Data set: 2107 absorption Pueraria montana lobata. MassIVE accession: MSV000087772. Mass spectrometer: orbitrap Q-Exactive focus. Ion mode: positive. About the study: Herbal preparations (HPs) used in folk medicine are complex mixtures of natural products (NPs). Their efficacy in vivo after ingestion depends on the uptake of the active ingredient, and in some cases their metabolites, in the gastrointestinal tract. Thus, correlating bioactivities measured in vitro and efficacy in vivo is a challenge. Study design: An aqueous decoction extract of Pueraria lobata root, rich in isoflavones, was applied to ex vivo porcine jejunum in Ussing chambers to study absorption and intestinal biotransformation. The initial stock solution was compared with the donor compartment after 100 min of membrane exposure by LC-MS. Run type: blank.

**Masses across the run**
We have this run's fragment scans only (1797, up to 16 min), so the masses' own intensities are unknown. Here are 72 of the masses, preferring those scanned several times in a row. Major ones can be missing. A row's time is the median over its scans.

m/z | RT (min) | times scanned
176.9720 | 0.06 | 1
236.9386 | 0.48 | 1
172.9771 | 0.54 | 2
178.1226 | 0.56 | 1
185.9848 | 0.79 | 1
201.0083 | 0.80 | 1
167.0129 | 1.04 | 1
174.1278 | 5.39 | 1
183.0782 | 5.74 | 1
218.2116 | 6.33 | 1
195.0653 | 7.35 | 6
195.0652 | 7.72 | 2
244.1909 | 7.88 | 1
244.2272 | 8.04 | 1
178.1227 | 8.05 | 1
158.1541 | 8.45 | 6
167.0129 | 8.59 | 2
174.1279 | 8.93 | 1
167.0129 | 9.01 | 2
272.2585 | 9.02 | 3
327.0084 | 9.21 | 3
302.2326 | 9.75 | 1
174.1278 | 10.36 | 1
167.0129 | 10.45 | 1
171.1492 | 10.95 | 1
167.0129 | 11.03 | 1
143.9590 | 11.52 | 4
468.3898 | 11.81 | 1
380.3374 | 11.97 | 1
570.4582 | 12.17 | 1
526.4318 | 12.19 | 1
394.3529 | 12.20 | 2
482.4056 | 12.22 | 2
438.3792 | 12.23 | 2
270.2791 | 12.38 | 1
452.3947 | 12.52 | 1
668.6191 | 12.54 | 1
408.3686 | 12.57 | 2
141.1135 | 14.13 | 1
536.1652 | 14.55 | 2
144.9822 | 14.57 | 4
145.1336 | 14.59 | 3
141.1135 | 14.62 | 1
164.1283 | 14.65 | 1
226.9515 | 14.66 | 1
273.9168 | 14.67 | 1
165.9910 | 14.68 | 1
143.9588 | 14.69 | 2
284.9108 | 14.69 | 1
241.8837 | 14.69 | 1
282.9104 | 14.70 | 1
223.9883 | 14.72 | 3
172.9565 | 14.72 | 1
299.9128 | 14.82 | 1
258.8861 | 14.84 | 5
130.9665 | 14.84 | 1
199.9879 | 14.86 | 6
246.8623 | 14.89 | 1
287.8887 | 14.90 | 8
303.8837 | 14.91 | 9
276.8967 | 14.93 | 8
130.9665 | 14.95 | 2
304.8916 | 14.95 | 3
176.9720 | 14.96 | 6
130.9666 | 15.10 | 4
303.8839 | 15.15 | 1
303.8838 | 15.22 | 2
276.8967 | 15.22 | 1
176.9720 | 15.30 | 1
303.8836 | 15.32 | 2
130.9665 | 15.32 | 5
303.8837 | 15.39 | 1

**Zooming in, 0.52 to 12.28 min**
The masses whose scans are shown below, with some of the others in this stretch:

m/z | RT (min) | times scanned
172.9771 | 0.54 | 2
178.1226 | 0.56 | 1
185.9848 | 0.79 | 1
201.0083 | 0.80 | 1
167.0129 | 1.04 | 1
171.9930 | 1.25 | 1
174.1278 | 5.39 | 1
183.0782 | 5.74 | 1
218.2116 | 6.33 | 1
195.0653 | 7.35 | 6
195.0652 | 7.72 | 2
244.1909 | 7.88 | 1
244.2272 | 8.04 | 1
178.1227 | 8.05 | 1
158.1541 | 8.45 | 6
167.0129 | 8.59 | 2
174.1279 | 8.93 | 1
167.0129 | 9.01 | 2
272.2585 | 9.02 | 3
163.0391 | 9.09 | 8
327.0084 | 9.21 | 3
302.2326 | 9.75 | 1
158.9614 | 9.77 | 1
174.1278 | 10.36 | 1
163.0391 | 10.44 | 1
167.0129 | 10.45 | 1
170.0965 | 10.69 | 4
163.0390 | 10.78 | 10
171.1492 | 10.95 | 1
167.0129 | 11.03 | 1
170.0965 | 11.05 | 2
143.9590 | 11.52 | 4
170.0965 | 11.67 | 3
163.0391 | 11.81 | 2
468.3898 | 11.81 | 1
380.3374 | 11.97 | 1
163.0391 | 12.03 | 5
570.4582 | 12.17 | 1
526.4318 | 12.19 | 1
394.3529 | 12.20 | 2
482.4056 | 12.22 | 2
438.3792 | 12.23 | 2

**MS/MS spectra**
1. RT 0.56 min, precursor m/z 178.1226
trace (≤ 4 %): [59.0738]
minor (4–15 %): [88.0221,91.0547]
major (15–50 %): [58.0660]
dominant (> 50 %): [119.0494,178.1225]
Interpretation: Ion formula C11H16NO+; adduct and structure open.
Peak formulas, by exact mass: m/z 58.0660 C3H8N+ | m/z 91.0547 C7H7+ (loss of C4H9NO) | m/z 119.0494 C8H7O+ (loss of C3H9N) | m/z 178.1225 C11H16NO+ (precursor)
Structure candidates for C11H16NO [M]+, most likely first: (3-formylphenyl)methyl-trimethylazanium, C[N+](C)(C)Cc1cccc(C=O)c1 0.18 | (2-formylphenyl)methyl-trimethylazanium, C[N+](C)(C)Cc1ccccc1C=O 0.18 | trimethyl(phenacyl)azanium, C[N+](C)(C)CC(=O)c1ccccc1 0.16 | (4-formylphenyl)methyl-trimethylazanium, C[N+](C)(C)Cc1ccc(C=O)cc1 0.04 | not listed 0.44

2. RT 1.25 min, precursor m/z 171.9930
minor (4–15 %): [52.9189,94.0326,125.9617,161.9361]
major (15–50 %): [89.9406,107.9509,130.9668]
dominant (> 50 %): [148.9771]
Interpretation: Reads as inorganic or metal-containing ion.

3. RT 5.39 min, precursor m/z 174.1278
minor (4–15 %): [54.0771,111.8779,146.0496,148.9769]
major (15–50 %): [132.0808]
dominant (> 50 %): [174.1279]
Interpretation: C12H16N+; most likely C12H15N as [M+H]+. No structure assigned.

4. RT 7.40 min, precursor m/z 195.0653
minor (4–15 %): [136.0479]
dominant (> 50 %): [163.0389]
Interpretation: C10H11O4+; most likely C10H10O4 as [M+H]+. No structure assigned.
Peak formulas, by exact mass: m/z 163.0389 C9H7O3+ (loss of CH4O)

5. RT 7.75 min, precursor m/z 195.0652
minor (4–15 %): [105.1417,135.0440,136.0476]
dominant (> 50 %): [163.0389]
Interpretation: C10H11O4+; most likely C10H10O4 as [M+H]+. No structure assigned.
Peak formulas, by exact mass: m/z 135.0440 C8H7O2+ (loss of C2H4O2) | m/z 163.0389 C9H7O3+ (loss of CH4O)

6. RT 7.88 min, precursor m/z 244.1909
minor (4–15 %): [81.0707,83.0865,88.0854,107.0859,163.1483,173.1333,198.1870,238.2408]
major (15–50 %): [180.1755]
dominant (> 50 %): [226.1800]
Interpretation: C13H26NO3+; most likely C13H25NO3 as [M+H]+. No structure assigned.
Peak formulas, by exact mass: m/z 81.0707 C6H9+ | m/z 83.0865 C6H11+ | m/z 107.0859 C8H11+ | m/z 163.1483 C12H19+ | m/z 173.1333 C13H17+ | m/z 180.1755 C12H22N+ (loss of CH2O2 + H2O) | m/z 226.1800 C13H24NO2+ (loss of H2O)
Structure candidates for C13H25NO3 [M+H]+, most likely first: 13-amino-13-oxotridecanoic acid, NC(=O)CCCCCCCCCCCC(=O)O (in silico) 0.21 | not listed 0.79

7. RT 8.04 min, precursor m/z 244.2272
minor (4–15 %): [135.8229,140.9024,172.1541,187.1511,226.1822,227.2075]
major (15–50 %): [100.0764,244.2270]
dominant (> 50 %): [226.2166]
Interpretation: C14H30NO2+; most likely C14H29NO2 as [M+H]+. No structure assigned. This scan alone may not settle the call.
Peak formulas, by exact mass: m/z 100.0764 C5H10NO+ | m/z 226.2166 C14H28NO+ (loss of H2O) | m/z 244.2270 C14H30NO2+ (precursor)
Structure candidates for C14H29NO2 [M+H]+, most likely first: CCCCCCC(O)CCCN1CCOCC1 (in silico) 0.10 | 3-dehydrotetradecasphinganine, CCCCCCCCCCCC(=O)C(N)CO 0.06 | not listed 0.84

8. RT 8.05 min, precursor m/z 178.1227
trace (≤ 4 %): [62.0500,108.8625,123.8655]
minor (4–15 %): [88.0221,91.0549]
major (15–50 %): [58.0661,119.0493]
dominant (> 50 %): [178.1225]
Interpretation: Tentative composition C11H16NO+. The call may need more than this one scan.
Peak formulas, by exact mass: m/z 58.0661 C3H8N+ | m/z 91.0549 C7H7+ (loss of C4H9NO) | m/z 119.0493 C8H7O+ (loss of C3H9N) | m/z 178.1225 C11H16NO+ (precursor)
Structure candidates for C11H16NO [M]+, most likely first: trimethyl(phenacyl)azanium, C[N+](C)(C)CC(=O)c1ccccc1 0.28 | (2-formylphenyl)methyl-trimethylazanium, C[N+](C)(C)Cc1ccccc1C=O 0.17 | (3-formylphenyl)methyl-trimethylazanium, C[N+](C)(C)Cc1cccc(C=O)c1 0.05 | [(E)-2-(4-hydroxyphenyl)ethenyl]-trimethylazanium, C[N+](C)(C)C=Cc1ccc(O)cc1 0.04 | not listed 0.46

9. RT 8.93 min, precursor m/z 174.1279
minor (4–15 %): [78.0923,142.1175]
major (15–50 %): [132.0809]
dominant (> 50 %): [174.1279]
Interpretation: C12H16N+; most likely C12H15N as [M+H]+. No structure assigned.
Peak formulas, by exact mass: m/z 132.0809 C9H10N+ (loss of C3H6) | m/z 174.1279 C12H16N+ (precursor)

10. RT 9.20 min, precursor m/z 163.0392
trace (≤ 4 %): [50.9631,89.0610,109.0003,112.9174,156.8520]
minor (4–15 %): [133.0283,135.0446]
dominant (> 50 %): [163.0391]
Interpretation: Ion formula C9H7O3+; adduct and structure open.
Peak formulas, by exact mass: m/z 133.0283 C8H5O2+ (loss of CH2O) | m/z 135.0446 C8H7O2+ (loss of CO) | m/z 163.0391 C9H7O3+ (precursor)
Structure candidates, most likely first: 3-hydroxy-4-methoxy-3H-2-benzofuran-1-one, COc1cccc2c1C(O)OC2=O as [M+H-H2O]+ 0.20 | 1,4-benzodioxine-5-carbaldehyde, O=Cc1cccc2c1OC=CO2 as [M+H]+ 0.04 | 3-hydroxy-1-benzofuran-6-carbaldehyde, O=Cc1ccc2c(O)coc2c1 as [M+H]+ 0.03 | not listed 0.73

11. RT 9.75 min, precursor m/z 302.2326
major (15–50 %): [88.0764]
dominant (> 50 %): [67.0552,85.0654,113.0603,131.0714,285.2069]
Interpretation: Ion formula C16H32NO4+; adduct and structure open.
Peak formulas, by exact mass: m/z 67.0552 C5H7+ | m/z 85.0654 C5H9O+ | m/z 113.0603 C6H9O2+ | m/z 131.0714 C6H11O3+ | m/z 285.2069 C16H29O4+ (loss of NH3)

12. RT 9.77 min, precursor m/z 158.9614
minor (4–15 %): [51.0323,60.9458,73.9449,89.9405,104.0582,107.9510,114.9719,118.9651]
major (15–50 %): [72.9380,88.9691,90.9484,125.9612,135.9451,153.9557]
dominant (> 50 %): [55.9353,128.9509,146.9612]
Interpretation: Reads as salt cluster ion.

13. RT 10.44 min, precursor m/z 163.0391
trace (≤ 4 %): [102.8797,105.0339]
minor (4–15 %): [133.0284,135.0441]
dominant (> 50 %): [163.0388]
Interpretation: C9H7O3+; most likely C9H6O3 as [M+H]+. No structure assigned.
Peak formulas, by exact mass: m/z 105.0339 C7H5O+ (loss of C2H2O2) | m/z 133.0284 C8H5O2+ (loss of CH2O) | m/z 135.0441 C8H7O2+ (loss of CO) | m/z 163.0388 C9H7O3+ (precursor)
Structure candidates for C9H6O3 [M+H]+, most likely first: 4-Methylphthalic anhydride, Cc1ccc2c(c1)C(=O)OC2=O 0.42 | c1cc2cocc2c2c1OCO2 0.08 | [1,3]dioxolo[4,5-b][1]benzofuran, c1ccc2c3c(oc2c1)OCO3 0.06 | not listed 0.44

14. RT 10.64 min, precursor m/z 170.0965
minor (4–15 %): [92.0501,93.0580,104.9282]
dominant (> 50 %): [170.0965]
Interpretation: Ion formula C12H12N+; adduct and structure open.
Peak formulas, by exact mass: m/z 92.0501 C6H6N+ (loss of C6H6) | m/z 93.0580 C6H7N+• | m/z 170.0965 C12H12N+ (precursor)

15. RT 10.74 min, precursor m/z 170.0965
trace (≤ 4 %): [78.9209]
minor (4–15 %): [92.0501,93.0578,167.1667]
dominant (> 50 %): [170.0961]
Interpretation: Ion formula C12H12N+; adduct and structure open.
Peak formulas, by exact mass: m/z 92.0501 C6H6N+ (loss of C6H6) | m/z 93.0578 C6H7N+• | m/z 170.0961 C12H12N+ (precursor)

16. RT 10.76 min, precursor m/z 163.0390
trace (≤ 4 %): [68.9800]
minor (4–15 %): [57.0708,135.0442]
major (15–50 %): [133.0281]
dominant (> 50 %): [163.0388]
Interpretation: Ion formula C9H7O3+; adduct and structure open.
Peak formulas, by exact mass: m/z 133.0281 C8H5O2+ (loss of CH2O) | m/z 135.0442 C8H7O2+ (loss of CO) | m/z 163.0388 C9H7O3+ (precursor)

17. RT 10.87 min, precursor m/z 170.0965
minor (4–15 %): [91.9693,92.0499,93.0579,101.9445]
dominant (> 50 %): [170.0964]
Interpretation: Ion formula C12H12N+; adduct and structure open. Class: Benzene and substituted derivatives.
Peak formulas, by exact mass: m/z 92.0499 C6H6N+ (loss of C6H6) | m/z 93.0579 C6H7N+• | m/z 170.0964 C12H12N+ (precursor)

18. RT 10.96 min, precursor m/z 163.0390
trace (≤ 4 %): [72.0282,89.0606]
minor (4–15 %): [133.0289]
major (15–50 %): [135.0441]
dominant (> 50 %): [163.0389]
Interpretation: C9H7O3+; most likely C9H6O3 as [M+H]+. No structure assigned.
Peak formulas, by exact mass: m/z 133.0289 C8H5O2+ (loss of CH2O) | m/z 135.0441 C8H7O2+ (loss of CO) | m/z 163.0389 C9H7O3+ (precursor)
Structure candidates, most likely first: 3-hydroxy-4-methoxy-3H-2-benzofuran-1-one, COc1cccc2c1C(O)OC2=O as [M+H-H2O]+ 0.16 | 2-oxo-3H-1-benzofuran-3-carbaldehyde, O=CC1C(=O)Oc2ccccc21 as [M+H]+ 0.03 | not listed 0.81

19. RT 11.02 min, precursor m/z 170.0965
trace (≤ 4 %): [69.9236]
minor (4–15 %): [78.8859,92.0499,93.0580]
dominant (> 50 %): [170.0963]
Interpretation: Ion formula C12H12N+; adduct and structure open.
Peak formulas, by exact mass: m/z 92.0499 C6H6N+ (loss of C6H6) | m/z 93.0580 C6H7N+• | m/z 170.0963 C12H12N+ (precursor)

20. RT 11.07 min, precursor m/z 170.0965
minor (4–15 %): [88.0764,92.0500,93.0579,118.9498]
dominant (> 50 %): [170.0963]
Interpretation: Ion formula C12H12N+; adduct and structure open.
Peak formulas, by exact mass: m/z 92.0500 C6H6N+ (loss of C6H6) | m/z 93.0579 C6H7N+• | m/z 170.0963 C12H12N+ (precursor)

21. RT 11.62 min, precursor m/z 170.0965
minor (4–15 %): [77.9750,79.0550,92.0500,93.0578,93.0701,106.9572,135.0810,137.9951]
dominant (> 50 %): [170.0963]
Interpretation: Ion formula C12H12N+; adduct and structure open.
Peak formulas, by exact mass: m/z 79.0550 C6H7+ (loss of C6H5N) | m/z 92.0500 C6H6N+ (loss of C6H6) | m/z 93.0578 C6H7N+• | m/z 93.0701 C7H9+ (loss of C5H3N) | m/z 170.0963 C12H12N+ (precursor)

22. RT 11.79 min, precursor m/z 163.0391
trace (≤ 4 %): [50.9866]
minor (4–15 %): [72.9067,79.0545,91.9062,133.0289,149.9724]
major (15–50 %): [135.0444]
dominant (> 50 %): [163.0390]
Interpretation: C9H7O3+; most likely C9H6O3 as [M+H]+. No structure assigned.
Peak formulas, by exact mass: m/z 79.0545 C6H7+ (loss of C3O3) | m/z 133.0289 C8H5O2+ (loss of CH2O) | m/z 135.0444 C8H7O2+ (loss of CO) | m/z 163.0390 C9H7O3+ (precursor)
Structure candidates for C9H6O3 [M+H]+, most likely first: 4-Methylphthalic anhydride, Cc1ccc2c(c1)C(=O)OC2=O 0.48 | 2-methyl-1-benzofuran-4,5-dione, Cc1cc2c(o1)C=CC(=O)C2=O 0.07 | 3-methyl-1-benzofuran-2,6-dione, CC1=C2C=CC(=O)C=C2OC1=O 0.07 | not listed 0.38

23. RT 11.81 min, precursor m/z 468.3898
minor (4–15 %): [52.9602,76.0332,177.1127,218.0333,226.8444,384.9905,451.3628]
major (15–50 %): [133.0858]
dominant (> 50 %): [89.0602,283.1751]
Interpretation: C24H54NO7+; most likely C24H50O7 as [M+NH4]+. No structure assigned. Class: Organooxygen compounds.
Peak formulas, by exact mass: m/z 283.1751 C12H27O7+ | m/z 451.3628 C24H51O7+ (loss of NH3)
Structure candidates for C24H50O7 [M+NH4]+, most likely first: Hexaethylene glycol monododecyl ether, CCCCCCCCCCCCOCCOCCOCCOCCOCCOCCO 0.45 | CCCCCCCCCCC(C)OCCOCCOCCOCCOCCOCCO (in silico) 0.04 | CCCCCCCC(CCCC)OCCOCCOCCOCCOCCOCCO 0.03 | not listed 0.48

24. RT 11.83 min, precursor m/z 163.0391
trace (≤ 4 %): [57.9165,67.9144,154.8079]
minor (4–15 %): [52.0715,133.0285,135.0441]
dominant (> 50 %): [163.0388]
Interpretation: Ion formula C9H7O3+; adduct and structure open.
Peak formulas, by exact mass: m/z 133.0285 C8H5O2+ (loss of CH2O) | m/z 135.0441 C8H7O2+ (loss of CO) | m/z 163.0388 C9H7O3+ (precursor)
Structure candidates, most likely first: 3-hydroxy-4-methoxy-3H-2-benzofuran-1-one, COc1cccc2c1C(O)OC2=O as [M+H-H2O]+ 0.20 | 3-methyl-1-benzofuran-2,6-dione, CC1=C2C=CC(=O)C=C2OC1=O as [M+H]+ 0.03 | not listed 0.77

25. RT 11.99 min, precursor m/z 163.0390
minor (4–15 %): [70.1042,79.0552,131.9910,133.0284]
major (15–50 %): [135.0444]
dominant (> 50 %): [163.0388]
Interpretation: C9H7O3+; most likely C9H6O3 as [M+H]+. No structure assigned.
Peak formulas, by exact mass: m/z 79.0552 C6H7+ (loss of C3O3) | m/z 133.0284 C8H5O2+ (loss of CH2O) | m/z 135.0444 C8H7O2+ (loss of CO) | m/z 163.0388 C9H7O3+ (precursor)
Structure candidates for C9H6O3 [M+H]+, most likely first: 4-Methylphthalic anhydride, Cc1ccc2c(c1)C(=O)OC2=O 0.46 | 3-methyl-1-benzofuran-2,6-dione, CC1=C2C=CC(=O)C=C2OC1=O 0.14 | 2-methyl-1-benzofuran-4,5-dione, Cc1cc2c(o1)C=CC(=O)C2=O 0.09 | not listed 0.31

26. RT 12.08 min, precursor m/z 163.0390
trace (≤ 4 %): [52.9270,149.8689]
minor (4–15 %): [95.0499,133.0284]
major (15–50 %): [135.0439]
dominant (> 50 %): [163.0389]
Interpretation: C9H7O3+; most likely C9H6O3 as [M+H]+. No structure assigned.
Peak formulas, by exact mass: m/z 133.0284 C8H5O2+ (loss of CH2O) | m/z 135.0439 C8H7O2+ (loss of CO) | m/z 163.0389 C9H7O3+ (precursor)
Structure candidates, most likely first: 4-Methylphthalic anhydride, Cc1ccc2c(c1)C(=O)OC2=O as [M+H]+ 0.42 | 3-hydroxy-4-methoxy-3H-2-benzofuran-1-one, COc1cccc2c1C(O)OC2=O as [M+H-H2O]+ 0.03 | not listed 0.55

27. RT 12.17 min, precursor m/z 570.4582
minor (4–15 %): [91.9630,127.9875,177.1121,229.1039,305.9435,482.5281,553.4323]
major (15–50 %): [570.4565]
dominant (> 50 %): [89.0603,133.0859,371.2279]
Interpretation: C29H64NO9+; most likely C29H60O9 as [M+NH4]+. No structure assigned.
Peak formulas, by exact mass: m/z 89.0603 C4H9O2+ | m/z 133.0859 C6H13O3+ | m/z 177.1121 C8H17O4+ | m/z 371.2279 C16H35O9+ | m/z 553.4323 C29H61O9+ (loss of NH3) | m/z 570.4565 C29H64NO9+ (precursor)
Structure candidates for C29H60O9 [M+NH4]+, most likely first: CCCCCCCCCCCC(C)OCCOCCOCCOCCOCCOCCOCCOCCO 0.26 | CCCCCCCCCCCCCOCCOCCOCCOCCOCCOCCOCCOCCO 0.14 | CCCCCCCCCCC(CC)OCCOCCOCCOCCOCCOCCOCCOCCO (in silico) 0.04 | CCCCCCC(CCCCCC)OCCOCCOCCOCCOCCOCCOCCOCCO (in silico) 0.03 | not listed 0.53

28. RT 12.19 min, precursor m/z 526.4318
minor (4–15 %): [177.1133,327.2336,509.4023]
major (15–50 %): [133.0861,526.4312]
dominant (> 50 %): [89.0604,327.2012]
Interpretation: C27H60NO8+; most likely C27H56O8 as [M+NH4]+. No structure assigned. Class: Organooxygen compounds.
Peak formulas, by exact mass: m/z 327.2012 C14H31O8+ | m/z 526.4312 C27H60NO8+ (precursor)
Structure candidates for C27H56O8 [M+NH4]+, most likely first: CCCCCCCCCCCCCOCCOCCOCCOCCOCCOCCOCCO 0.19 | CCCCCCCCCCCC(C)OCCOCCOCCOCCOCCOCCOCCO (in silico) 0.10 | not listed 0.71

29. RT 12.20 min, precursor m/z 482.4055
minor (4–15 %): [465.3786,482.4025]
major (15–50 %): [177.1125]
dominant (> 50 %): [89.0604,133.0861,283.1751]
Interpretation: C25H56NO7+; most likely C25H52O7 as [M+NH4]+. No structure assigned.
Peak formulas, by exact mass: m/z 283.1751 C12H27O7+ | m/z 465.3786 C25H53O7+ (loss of NH3) | m/z 482.4025 C25H56NO7+ (precursor)
Structure candidates for C25H52O7 [M+NH4]+, most likely first: CCCCCCCCCCCCCOCCOCCOCCOCCOCCOCCO 0.28 | CCCCCCCCCCCC(C)OCCOCCOCCOCCOCCOCCO (in silico) 0.06 | not listed 0.66

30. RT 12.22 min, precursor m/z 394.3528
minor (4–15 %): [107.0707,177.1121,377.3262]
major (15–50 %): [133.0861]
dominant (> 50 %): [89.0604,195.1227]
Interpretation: C21H48NO5+; most likely C21H44O5 as [M+NH4]+. No structure assigned. Class: Organooxygen compounds.
Peak formulas, by exact mass: m/z 107.0707 C4H11O3+ | m/z 195.1227 C8H19O5+ | m/z 377.3262 C21H45O5+ (loss of NH3)
Structure candidates for C21H44O5 [M+NH4]+, most likely first: 2-[2-[2-(2-tridecoxyethoxy)ethoxy]ethoxy]ethanol, CCCCCCCCCCCCCOCCOCCOCCOCCO 0.13 | 2-[2-[2-(2-tridecan-7-yloxyethoxy)ethoxy]ethoxy]ethanol, CCCCCCC(CCCCCC)OCCOCCOCCOCCO 0.06 | CCCCCCCCCCCC(C)OCCOCCOCCOCCO (in silico) 0.04 | not listed 0.77

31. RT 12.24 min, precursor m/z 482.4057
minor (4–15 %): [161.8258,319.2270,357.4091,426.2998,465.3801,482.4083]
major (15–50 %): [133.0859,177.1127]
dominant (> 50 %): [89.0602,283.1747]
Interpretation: C25H56NO7+; most likely C25H52O7 as [M+NH4]+. No structure assigned. Class: Organooxygen compounds.
Peak formulas, by exact mass: m/z 283.1747 C12H27O7+ | m/z 465.3801 C25H53O7+ (loss of NH3) | m/z 482.4083 C25H56NO7+ (precursor)
Structure candidates for C25H52O7 [M+NH4]+, most likely first: CCCCCCCCCCCCCOCCOCCOCCOCCOCCOCCO 0.28 | CCCCCCCCCCCC(C)OCCOCCOCCOCCOCCOCCO (in silico) 0.06 | not listed 0.66

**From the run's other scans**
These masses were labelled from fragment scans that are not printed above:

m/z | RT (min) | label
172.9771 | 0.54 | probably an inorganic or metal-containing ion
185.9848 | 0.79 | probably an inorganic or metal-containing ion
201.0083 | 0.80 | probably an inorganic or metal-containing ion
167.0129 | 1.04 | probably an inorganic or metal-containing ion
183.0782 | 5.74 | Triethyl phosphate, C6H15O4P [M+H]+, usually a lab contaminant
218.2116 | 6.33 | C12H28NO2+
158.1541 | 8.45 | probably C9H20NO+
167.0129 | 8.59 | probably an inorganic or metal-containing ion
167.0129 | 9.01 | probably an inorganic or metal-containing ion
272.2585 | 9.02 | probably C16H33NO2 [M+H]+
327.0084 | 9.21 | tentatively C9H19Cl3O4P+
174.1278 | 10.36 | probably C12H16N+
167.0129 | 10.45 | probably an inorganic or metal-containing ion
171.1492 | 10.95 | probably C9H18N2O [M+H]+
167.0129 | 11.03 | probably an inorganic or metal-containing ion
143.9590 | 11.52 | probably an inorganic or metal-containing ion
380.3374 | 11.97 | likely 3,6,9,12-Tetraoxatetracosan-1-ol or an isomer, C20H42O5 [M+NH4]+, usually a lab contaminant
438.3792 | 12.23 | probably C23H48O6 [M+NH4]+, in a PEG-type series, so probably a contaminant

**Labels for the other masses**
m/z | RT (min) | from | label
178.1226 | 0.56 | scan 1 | C11H16NO+
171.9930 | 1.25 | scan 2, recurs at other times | probably an inorganic or metal-containing ion (perhaps background, or a peak's tail)
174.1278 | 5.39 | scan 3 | probably C12H15N [M+H]+
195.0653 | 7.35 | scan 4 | probably C10H10O4 [M+H]+
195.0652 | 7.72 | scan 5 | probably C10H10O4 [M+H]+
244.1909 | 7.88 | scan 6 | probably C13H25NO3 [M+H]+
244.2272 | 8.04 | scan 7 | probably C14H29NO2 [M+H]+
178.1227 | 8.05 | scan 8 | tentatively C11H16NO+
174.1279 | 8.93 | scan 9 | probably C12H15N [M+H]+
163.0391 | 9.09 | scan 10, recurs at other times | C9H7O3+ (perhaps background, or a peak's tail)
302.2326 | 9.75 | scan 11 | C16H32NO4+
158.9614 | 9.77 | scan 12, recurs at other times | probably a salt cluster ion (perhaps background, or a peak's tail)
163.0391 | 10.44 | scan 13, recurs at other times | probably C9H6O3 [M+H]+ (perhaps background, or a peak's tail)
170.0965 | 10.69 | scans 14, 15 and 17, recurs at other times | C12H12N+ (perhaps background, or a peak's tail)
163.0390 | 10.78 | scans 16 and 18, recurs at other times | probably C9H6O3 [M+H]+ (perhaps background, or a peak's tail)
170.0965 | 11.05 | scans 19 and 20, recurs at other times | C12H12N+ (perhaps background, or a peak's tail)
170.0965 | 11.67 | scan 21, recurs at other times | C12H12N+ (perhaps background, or a peak's tail)
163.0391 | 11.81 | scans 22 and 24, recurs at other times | probably C9H6O3 [M+H]+ (perhaps background, or a peak's tail)
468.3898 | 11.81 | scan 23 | probably C24H50O7 [M+NH4]+
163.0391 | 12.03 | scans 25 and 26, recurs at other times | probably C9H6O3 [M+H]+ (perhaps background, or a peak's tail)
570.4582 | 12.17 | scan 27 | probably C29H60O9 [M+NH4]+, in a PEG-type series, so probably a contaminant
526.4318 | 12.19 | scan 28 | probably C27H56O8 [M+NH4]+, in a PEG-type series, so probably a contaminant
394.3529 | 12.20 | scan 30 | probably C21H44O5 [M+NH4]+, in a PEG-type series, so probably a contaminant
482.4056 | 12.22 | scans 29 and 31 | probably C25H52O7 [M+NH4]+, in a PEG-type series, so probably a contaminant